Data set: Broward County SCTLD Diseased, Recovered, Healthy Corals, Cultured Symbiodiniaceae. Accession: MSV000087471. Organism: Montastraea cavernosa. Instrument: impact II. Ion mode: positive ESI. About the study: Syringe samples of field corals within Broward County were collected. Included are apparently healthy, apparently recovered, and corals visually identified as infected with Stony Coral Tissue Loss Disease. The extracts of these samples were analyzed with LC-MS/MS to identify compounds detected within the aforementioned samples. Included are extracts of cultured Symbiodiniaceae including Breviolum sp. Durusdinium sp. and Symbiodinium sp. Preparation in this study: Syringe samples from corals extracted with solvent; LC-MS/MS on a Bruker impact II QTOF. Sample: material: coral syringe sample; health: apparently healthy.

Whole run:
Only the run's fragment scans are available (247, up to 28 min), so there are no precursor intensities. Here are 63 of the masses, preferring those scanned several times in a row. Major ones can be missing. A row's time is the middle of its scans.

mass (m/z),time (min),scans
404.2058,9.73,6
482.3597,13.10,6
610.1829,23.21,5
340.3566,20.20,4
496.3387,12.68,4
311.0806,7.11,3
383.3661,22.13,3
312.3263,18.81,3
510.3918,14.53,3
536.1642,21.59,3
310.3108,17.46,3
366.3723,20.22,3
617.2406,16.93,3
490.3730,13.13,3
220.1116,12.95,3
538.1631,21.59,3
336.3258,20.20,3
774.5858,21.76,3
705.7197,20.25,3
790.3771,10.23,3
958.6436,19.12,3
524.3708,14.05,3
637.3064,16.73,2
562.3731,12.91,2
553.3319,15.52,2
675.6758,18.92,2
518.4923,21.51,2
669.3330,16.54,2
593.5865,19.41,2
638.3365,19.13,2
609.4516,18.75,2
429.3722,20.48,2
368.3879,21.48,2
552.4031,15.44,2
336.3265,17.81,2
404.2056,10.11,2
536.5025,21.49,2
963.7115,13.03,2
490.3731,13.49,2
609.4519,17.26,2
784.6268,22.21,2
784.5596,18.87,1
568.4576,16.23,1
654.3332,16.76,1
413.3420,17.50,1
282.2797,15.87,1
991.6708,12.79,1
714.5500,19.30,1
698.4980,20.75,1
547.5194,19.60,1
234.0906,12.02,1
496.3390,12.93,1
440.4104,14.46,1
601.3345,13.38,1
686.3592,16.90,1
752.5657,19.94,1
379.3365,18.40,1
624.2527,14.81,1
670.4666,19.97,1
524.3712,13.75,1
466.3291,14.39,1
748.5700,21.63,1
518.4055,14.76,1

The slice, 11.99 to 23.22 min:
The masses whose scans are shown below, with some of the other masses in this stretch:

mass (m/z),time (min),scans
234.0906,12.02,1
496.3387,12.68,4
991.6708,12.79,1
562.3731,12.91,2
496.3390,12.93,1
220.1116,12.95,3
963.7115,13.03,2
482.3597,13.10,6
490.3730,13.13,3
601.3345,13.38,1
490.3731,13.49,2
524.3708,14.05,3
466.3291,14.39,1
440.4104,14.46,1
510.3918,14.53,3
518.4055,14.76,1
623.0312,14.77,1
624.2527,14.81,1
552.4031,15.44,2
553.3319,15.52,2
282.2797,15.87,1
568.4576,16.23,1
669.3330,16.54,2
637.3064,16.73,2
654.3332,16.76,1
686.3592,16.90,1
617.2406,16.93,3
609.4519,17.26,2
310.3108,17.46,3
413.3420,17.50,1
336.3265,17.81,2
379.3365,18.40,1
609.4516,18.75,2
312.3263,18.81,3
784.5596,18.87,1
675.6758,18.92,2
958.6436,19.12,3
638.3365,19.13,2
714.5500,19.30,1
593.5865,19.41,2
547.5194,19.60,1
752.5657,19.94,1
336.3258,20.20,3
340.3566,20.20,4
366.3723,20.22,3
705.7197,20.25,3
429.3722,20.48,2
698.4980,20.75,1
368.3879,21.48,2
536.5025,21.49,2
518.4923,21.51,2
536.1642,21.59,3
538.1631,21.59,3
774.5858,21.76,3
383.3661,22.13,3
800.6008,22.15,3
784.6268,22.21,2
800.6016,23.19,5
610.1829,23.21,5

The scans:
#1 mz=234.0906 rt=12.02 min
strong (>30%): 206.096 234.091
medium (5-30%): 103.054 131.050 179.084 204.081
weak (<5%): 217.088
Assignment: Ion C16H12NO+, likely [M+H]+ of C16H11NO; structure open. Confidence 0.85.
Peak formulas, by exact mass:
103.054: C8H7+
131.050: C9H7O+
179.084: C14H11+
204.081: C15H10N+
206.096: C15H12N+
234.091: C16H12NO+ precursor
Chance of each structure for C16H11NO [M+H]+:
5,11-dihydrobenzo[b]carbazol-6-one, O=C1c2ccccc2Cc2c1[nH]c1ccccc21: 0.24
3-(2-benzofuran-1-yl)-1H-indole, c1ccc2c(-c3c[nH]c4ccccc34)occ2c1: 0.03
none of these: 0.73

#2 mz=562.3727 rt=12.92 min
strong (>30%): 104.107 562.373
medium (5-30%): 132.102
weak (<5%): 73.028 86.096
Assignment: [M+H]+ of C32H51NO7; a weak lead is LDGCC 22:6, CCC=CCC=CCC=CCC=CCC=CCC=CCCC(=O)OCC(O)COC(OCC[N+](C)(C)C)C(=O)[O-] or something close to it. Confidence 0.67. Likely class: Glycerolipids.
Peak formulas, by exact mass:
86.096: C5H12N+
104.107: C5H14NO+
132.102: C6H14NO2+
562.373: C32H52NO7+ precursor

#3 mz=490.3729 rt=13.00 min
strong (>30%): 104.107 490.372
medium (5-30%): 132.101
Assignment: Composition C26H52NO7+; not identified further. Confidence 1.00.
Peak formulas, by exact mass:
104.107: C5H14NO+
132.101: C6H14NO2+
490.372: C26H52NO7+ precursor
Chance of each structure for C26H51NO7 [M+H]+:
LDGCC 16:0, CCCCCCCCCCCCCCCC(=O)OCC(O)COC(OCC[N+](C)(C)C)C(=O)[O-]: 0.26
none of these: 0.74

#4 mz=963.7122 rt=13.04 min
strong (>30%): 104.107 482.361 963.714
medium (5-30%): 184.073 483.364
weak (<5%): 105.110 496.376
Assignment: Ion formula probably C48H105N2O12P2+. Confidence 0.89.
Peak formulas, by exact mass:
104.107: C5H14NO+
184.073: C5H15NO4P+
963.714: C48H105N2O12P2+ precursor

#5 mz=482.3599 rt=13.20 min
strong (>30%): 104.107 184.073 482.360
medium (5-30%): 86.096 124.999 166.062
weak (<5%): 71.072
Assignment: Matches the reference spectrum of LPC O-16:0: C24H52NO6P, ion [M+H]+. Compound class: ether lysophosphatidylcholine.
Peak formulas, by exact mass:
86.096: C5H12N+
104.107: C5H14NO+
124.999: C2H6O4P+
166.062: C5H13NO3P+
184.073: C5H15NO4P+
482.360: C24H53NO6P+ precursor

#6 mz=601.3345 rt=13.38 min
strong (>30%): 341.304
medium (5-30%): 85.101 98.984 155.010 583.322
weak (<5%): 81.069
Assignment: Likely the lipid LPI 18:0 (C27H53O12P, [M+H]+). Confidence 0.85.
Peak formulas, by exact mass:
85.101: C6H13+
98.984: H4O4P+
155.010: C3H8O5P+
341.304: C21H41O3+
583.322: C27H52O11P+

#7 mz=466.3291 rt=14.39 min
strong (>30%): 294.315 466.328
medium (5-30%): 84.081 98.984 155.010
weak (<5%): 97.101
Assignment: Likely the lipid LPE O-18:1 (C23H48NO6P, [M+H]+). Confidence 0.78.
Peak formulas, by exact mass:
84.081: C5H10N+
98.984: H4O4P+
155.010: C3H8O5P+
294.315: C20H40N+
466.328: C23H49NO6P+ precursor

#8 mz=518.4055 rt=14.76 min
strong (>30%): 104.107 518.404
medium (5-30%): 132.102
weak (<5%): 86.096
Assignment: [M+H]+ of C28H55NO7; a weak lead is LDGCC 18:0, CCCCCCCCCCCCCCCCCC(=O)OCC(O)COC(OCC[N+](C)(C)C)C(=O)[O-] or something close to it. Confidence 0.61.
Peak formulas, by exact mass:
86.096: C5H12N+
104.107: C5H14NO+
132.102: C6H14NO2+
518.404: C28H56NO7+ precursor

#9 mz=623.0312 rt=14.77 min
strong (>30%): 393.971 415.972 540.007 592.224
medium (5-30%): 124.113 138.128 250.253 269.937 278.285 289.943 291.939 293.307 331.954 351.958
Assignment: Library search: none. No confident formula. Small ions: 138.128 C9H16N+, 124.113 C8H14N+.

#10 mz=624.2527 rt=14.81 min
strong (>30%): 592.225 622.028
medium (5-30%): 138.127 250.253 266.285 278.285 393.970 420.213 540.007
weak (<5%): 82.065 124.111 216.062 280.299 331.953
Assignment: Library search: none. No confident formula. Mass differences fit CH4O to 592.225. Small ions: 138.127 C9H16N+.

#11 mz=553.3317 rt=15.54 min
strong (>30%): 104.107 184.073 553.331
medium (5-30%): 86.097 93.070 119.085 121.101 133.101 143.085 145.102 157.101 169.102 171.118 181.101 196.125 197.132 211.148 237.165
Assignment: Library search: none. No confident formula. Small ions: 169.102 C13H13+, 157.101 C12H13+, 145.102 C11H13+, 143.085 C11H11+, 133.101 C10H13+, 121.101 C9H13+, 119.085 C9H11+, 104.107 C5H14NO+, 93.070 C7H9+, 86.097 C5H12N+.

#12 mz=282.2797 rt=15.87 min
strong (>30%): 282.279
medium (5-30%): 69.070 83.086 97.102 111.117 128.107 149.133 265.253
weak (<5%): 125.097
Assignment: Tentatively the lipid FA 18:1 amide (C18H35NO, [M+H]+). Confidence 0.53.
Peak formulas, by exact mass:
69.070: C5H9+
83.086: C6H11+
97.102: C7H13+
111.117: C8H15+
128.107: C7H14NO+
149.133: C11H17+
265.253: C18H33O+
282.279: C18H36NO+ precursor

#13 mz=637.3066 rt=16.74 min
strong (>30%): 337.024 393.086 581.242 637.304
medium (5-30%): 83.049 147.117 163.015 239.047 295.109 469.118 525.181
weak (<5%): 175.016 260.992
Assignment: Ion formula probably C33H51O8P2+. Confidence 0.77.
Peak formulas, by exact mass:
83.049: C5H7O+
147.117: C11H15+
163.015: C5H8O4P+
393.086: C15H23O8P2+
469.118: C21H27O8P2+
525.181: C25H35O8P2+
581.242: C29H43O8P2+
637.304: C33H51O8P2+ precursor

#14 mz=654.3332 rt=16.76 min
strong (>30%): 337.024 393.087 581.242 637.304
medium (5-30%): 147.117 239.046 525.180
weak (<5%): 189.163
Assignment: [M+NH4]+ of C33H50O8P2; best candidate, uncertain: CC(C)(C)c1ccc(OP2(=O)OCC3(CO2)COP(=O)(Oc2ccc(C(C)(C)C)cc2C(C)(C)C)OC3)c(C(C)(C)C)c1. Confidence 0.66. Likely class: Organic phosphoric acids and derivatives.
Peak formulas, by exact mass:
147.117: C11H15+
239.046: C11H12O4P+
393.087: C15H23O8P2+
525.180: C25H35O8P2+
581.242: C29H43O8P2+
637.304: C33H51O8P2+
Chance of each structure for C33H50O8P2 [M+NH4]+:
CC(C)(C)c1ccc(OP2(=O)OCC3(CO2)COP(=O)(Oc2ccc(C(C)(C)C)cc2C(C)(C)C)OC3)c(C(C)(C)C)c1: 0.66
none of these: 0.34

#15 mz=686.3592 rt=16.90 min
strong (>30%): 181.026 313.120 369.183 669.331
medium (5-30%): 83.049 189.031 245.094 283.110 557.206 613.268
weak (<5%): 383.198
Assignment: Ion C34H58NO9P2+, likely [M+NH4]+ of C34H54O9P2; structure open. Confidence 0.78.
Peak formulas, by exact mass:
83.049: C5H7O+
181.026: C5H10O5P+
189.031: C7H10O4P+
557.206: C26H39O9P2+
613.268: C30H47O9P2+
669.331: C34H55O9P2+

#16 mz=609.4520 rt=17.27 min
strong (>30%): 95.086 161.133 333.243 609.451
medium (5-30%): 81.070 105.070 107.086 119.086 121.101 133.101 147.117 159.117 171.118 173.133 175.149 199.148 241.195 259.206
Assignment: Ion formula probably C39H61O5+.
Peak formulas, by exact mass:
81.070: C6H9+
95.086: C7H11+
105.070: C8H9+
107.086: C8H11+
119.086: C9H11+
121.101: C9H13+
133.101: C10H13+
147.117: C11H15+
159.117: C12H15+
161.133: C12H17+
171.118: C13H15+
173.133: C13H17+
175.149: C13H19+
199.148: C15H19+
241.195: C18H25+
259.206: C18H27O+
333.243: C21H33O3+
609.451: C39H61O5+ precursor

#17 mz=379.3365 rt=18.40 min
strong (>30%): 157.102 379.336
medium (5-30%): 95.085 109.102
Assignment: Ion formula probably C28H43+. Confidence 0.73.
Peak formulas, by exact mass:
95.085: C7H11+
109.102: C8H13+
157.102: C12H13+
379.336: C28H43+ precursor

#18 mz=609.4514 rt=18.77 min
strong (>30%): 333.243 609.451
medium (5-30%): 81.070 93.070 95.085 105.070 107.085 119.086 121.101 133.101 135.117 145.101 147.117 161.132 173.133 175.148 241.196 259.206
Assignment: Ion formula probably C39H61O5+.
Peak formulas, by exact mass:
81.070: C6H9+
93.070: C7H9+
95.085: C7H11+
105.070: C8H9+
107.085: C8H11+
119.086: C9H11+
121.101: C9H13+
133.101: C10H13+
135.117: C10H15+
145.101: C11H13+
147.117: C11H15+
161.132: C12H17+
173.133: C13H17+
175.148: C13H19+
241.196: C18H25+
259.206: C18H27O+
333.243: C21H33O3+
609.451: C39H61O5+ precursor

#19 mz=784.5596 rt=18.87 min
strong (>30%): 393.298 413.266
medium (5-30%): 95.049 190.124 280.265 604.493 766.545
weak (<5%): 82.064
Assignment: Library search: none. No confident formula. Mass differences fit H2O to 766.545, C6H12O6 to 604.493.

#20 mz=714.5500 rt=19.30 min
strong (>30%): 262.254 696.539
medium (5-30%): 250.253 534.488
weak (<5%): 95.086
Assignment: Likely the lipid HexCer 34:2;O3 (C40H75NO9, [M+H]+). Confidence 0.84.
Peak formulas, by exact mass:
95.086: C7H11+
250.253: C17H32N+
262.254: C18H32N+
534.488: C34H64NO3+
696.539: C40H74NO8+

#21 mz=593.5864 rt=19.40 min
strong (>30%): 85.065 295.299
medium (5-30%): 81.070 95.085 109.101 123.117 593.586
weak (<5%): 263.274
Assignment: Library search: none. Candidate ion formulas, none certain: C39H77O3+, score 0.80. The first would be C39H76O3 as [M+H]+. If C39H77O3+: assigned ions: 295.299 C20H39O+, 263.274 C19H35+, 123.117 C9H15+, 109.101 C8H13+, 95.085 C7H11+, 85.065 C5H9O+, 81.070 C6H9+.

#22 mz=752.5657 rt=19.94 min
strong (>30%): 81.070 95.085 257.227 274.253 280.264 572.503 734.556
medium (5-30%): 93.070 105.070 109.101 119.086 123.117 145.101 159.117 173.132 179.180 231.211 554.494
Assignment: Tentatively the lipid HexCer 37:4;O3 (C43H77NO9, [M+H]+). Confidence 0.69.
Peak formulas, by exact mass:
81.070: C6H9+
93.070: C7H9+
95.085: C7H11+
105.070: C8H9+
109.101: C8H13+
119.086: C9H11+
123.117: C9H15+
145.101: C11H13+
159.117: C12H15+
173.132: C13H17+
179.180: C13H23+
231.211: C17H27+
257.227: C19H29+
274.253: C19H32N+
280.264: C18H34NO+
554.494: C37H64NO2+
572.503: C37H66NO3+
734.556: C43H76NO8+

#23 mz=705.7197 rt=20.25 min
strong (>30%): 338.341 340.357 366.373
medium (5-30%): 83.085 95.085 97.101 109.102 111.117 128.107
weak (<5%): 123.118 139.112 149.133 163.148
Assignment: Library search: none. Candidate ion formulas, none certain: C46H93N2O2+, score 0.27. Small ions: 111.117 C8H15+, 109.102 C8H13+, 97.101 C7H13+, 95.085 C7H11+, 83.085 C6H11+.

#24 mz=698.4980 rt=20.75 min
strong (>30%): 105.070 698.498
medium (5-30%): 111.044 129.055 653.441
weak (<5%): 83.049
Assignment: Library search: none. Candidate ion formulas, none certain: C42H68NO7+, score 0.27. Mass differences fit C2H7N to 653.441. Small ions: 105.070 C8H9+.

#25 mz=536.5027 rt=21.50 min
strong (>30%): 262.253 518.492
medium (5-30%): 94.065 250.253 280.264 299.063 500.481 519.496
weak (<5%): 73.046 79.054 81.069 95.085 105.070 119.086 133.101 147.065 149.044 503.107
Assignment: Tentatively the lipid Cer 34:2;O2 (C34H65NO3, [M+H]+). Confidence 0.50.
Peak formulas, by exact mass:
94.065: C6H8N+
95.085: C7H11+
250.253: C17H32N+
262.253: C18H32N+
280.264: C18H34NO+
500.481: C34H62NO+
518.492: C34H64NO2+

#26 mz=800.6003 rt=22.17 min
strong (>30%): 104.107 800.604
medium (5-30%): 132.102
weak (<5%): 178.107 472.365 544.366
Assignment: Ion formula probably C48H82NO8+.
Peak formulas, by exact mass:
104.107: C5H14NO+
132.102: C6H14NO2+
178.107: C7H16NO4+
800.604: C48H82NO8+ precursor

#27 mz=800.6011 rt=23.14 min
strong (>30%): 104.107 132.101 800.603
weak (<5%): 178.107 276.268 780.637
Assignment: Ion formula probably C48H82NO8+.
Peak formulas, by exact mass:
104.107: C5H14NO+
132.101: C6H14NO2+
178.107: C7H16NO4+
800.603: C48H82NO8+ precursor

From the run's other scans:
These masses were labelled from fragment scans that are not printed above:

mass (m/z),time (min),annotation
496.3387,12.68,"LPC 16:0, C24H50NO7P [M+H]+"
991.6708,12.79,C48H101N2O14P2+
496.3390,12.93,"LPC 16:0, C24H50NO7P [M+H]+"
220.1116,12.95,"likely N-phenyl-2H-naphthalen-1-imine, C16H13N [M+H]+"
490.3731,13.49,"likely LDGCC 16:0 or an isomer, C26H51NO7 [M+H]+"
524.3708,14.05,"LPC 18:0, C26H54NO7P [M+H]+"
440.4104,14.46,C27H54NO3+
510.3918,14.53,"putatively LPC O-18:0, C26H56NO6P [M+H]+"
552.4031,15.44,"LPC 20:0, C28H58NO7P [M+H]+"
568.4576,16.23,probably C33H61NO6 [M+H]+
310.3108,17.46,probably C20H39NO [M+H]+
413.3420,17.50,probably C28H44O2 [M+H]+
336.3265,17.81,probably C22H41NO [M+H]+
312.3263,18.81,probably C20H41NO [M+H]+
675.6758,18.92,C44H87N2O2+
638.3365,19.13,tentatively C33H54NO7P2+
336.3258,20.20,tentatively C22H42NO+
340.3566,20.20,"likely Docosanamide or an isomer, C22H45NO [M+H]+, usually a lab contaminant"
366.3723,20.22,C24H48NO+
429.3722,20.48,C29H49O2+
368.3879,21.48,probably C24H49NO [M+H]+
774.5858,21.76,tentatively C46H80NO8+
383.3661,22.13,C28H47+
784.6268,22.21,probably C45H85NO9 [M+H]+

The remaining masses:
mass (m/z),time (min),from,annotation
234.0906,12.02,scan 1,probably C16H11NO [M+H]+
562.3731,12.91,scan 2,"tentatively LDGCC 22:6 or an isomer, C32H51NO7 [M+H]+"
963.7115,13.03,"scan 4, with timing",probably [2M+H]+ of the molecule that gives 482.3597 (putatively LPC O-16:0)
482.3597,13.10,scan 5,"putatively LPC O-16:0, C24H52NO6P [M+H]+"
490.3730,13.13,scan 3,C26H52NO7+
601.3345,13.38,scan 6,"likely LPI 18:0, C27H53O12P [M+H]+"
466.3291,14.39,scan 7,"likely LPE O-18:1, C23H48NO6P [M+H]+"
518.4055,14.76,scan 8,"tentatively LDGCC 18:0 or an isomer, C28H55NO7 [M+H]+"
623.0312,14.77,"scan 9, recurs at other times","no label (perhaps background, or a peak's tail)"
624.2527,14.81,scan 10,no label
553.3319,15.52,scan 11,no label
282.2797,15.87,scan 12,"tentatively FA 18:1 amide, C18H35NO [M+H]+, usually a lab contaminant"
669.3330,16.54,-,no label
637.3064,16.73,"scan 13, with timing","probably [M+H]+ of the molecule that gives 654.3332 (C33H50O8P2), usually a lab contaminant"
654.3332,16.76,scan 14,"tentatively CC(C)(C)c1ccc(OP2(=O)OCC3(CO2)COP(=O)(Oc2ccc(C(C)(C)C)cc2C(C)(C)C)OC3)c(C(C)(C)C)c1, C33H50O8P2 [M+NH4]+, usually a lab contaminant"
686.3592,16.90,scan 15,probably C34H54O9P2 [M+NH4]+
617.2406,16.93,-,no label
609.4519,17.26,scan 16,tentatively C39H61O5+
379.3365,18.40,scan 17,tentatively C28H43+
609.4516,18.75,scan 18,tentatively C39H61O5+
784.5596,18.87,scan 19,no label
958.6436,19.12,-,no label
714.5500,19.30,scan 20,"likely HexCer 34:2;O3, C40H75NO9 [M+H]+"
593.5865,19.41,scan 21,no label
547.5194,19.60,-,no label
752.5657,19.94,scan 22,"tentatively HexCer 37:4;O3, C43H77NO9 [M+H]+"
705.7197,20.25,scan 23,no label
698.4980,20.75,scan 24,no label
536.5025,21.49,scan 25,"tentatively Cer 34:2;O2, C34H65NO3 [M+H]+"
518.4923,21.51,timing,probably [M+H-H2O]+ of the molecule that gives 536.5025 (tentatively Cer 34:2;O2)
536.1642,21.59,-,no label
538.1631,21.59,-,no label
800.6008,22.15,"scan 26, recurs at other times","tentatively C48H82NO8+ (perhaps background, or a peak's tail)"
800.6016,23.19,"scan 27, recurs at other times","tentatively C48H82NO8+ (perhaps background, or a peak's tail)"
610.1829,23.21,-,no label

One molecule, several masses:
- At 13.10 min, 2 masses probably come from one molecule, putatively LPC O-16:0 (C24H52NO6P): 482.3597 [M+H]+ and 963.7115 [2M+H]+.
- At 16.76 min, 2 masses probably come from one molecule, tentatively CC(C)(C)c1ccc(OP2(=O)OCC3(CO2)COP(=O)(Oc2ccc(C(C)(C)C)cc2C(C)(C)C)OC3)c(C(C)(C)C)c1 (C33H50O8P2), usually a lab contaminant: 654.3332 [M+NH4]+ and 637.3064 [M+H]+.
- At 21.49 min, 2 masses probably come from one molecule, tentatively Cer 34:2;O2 (C34H65NO3): 536.5025 [M+H]+ and 518.4923 [M+H-H2O]+.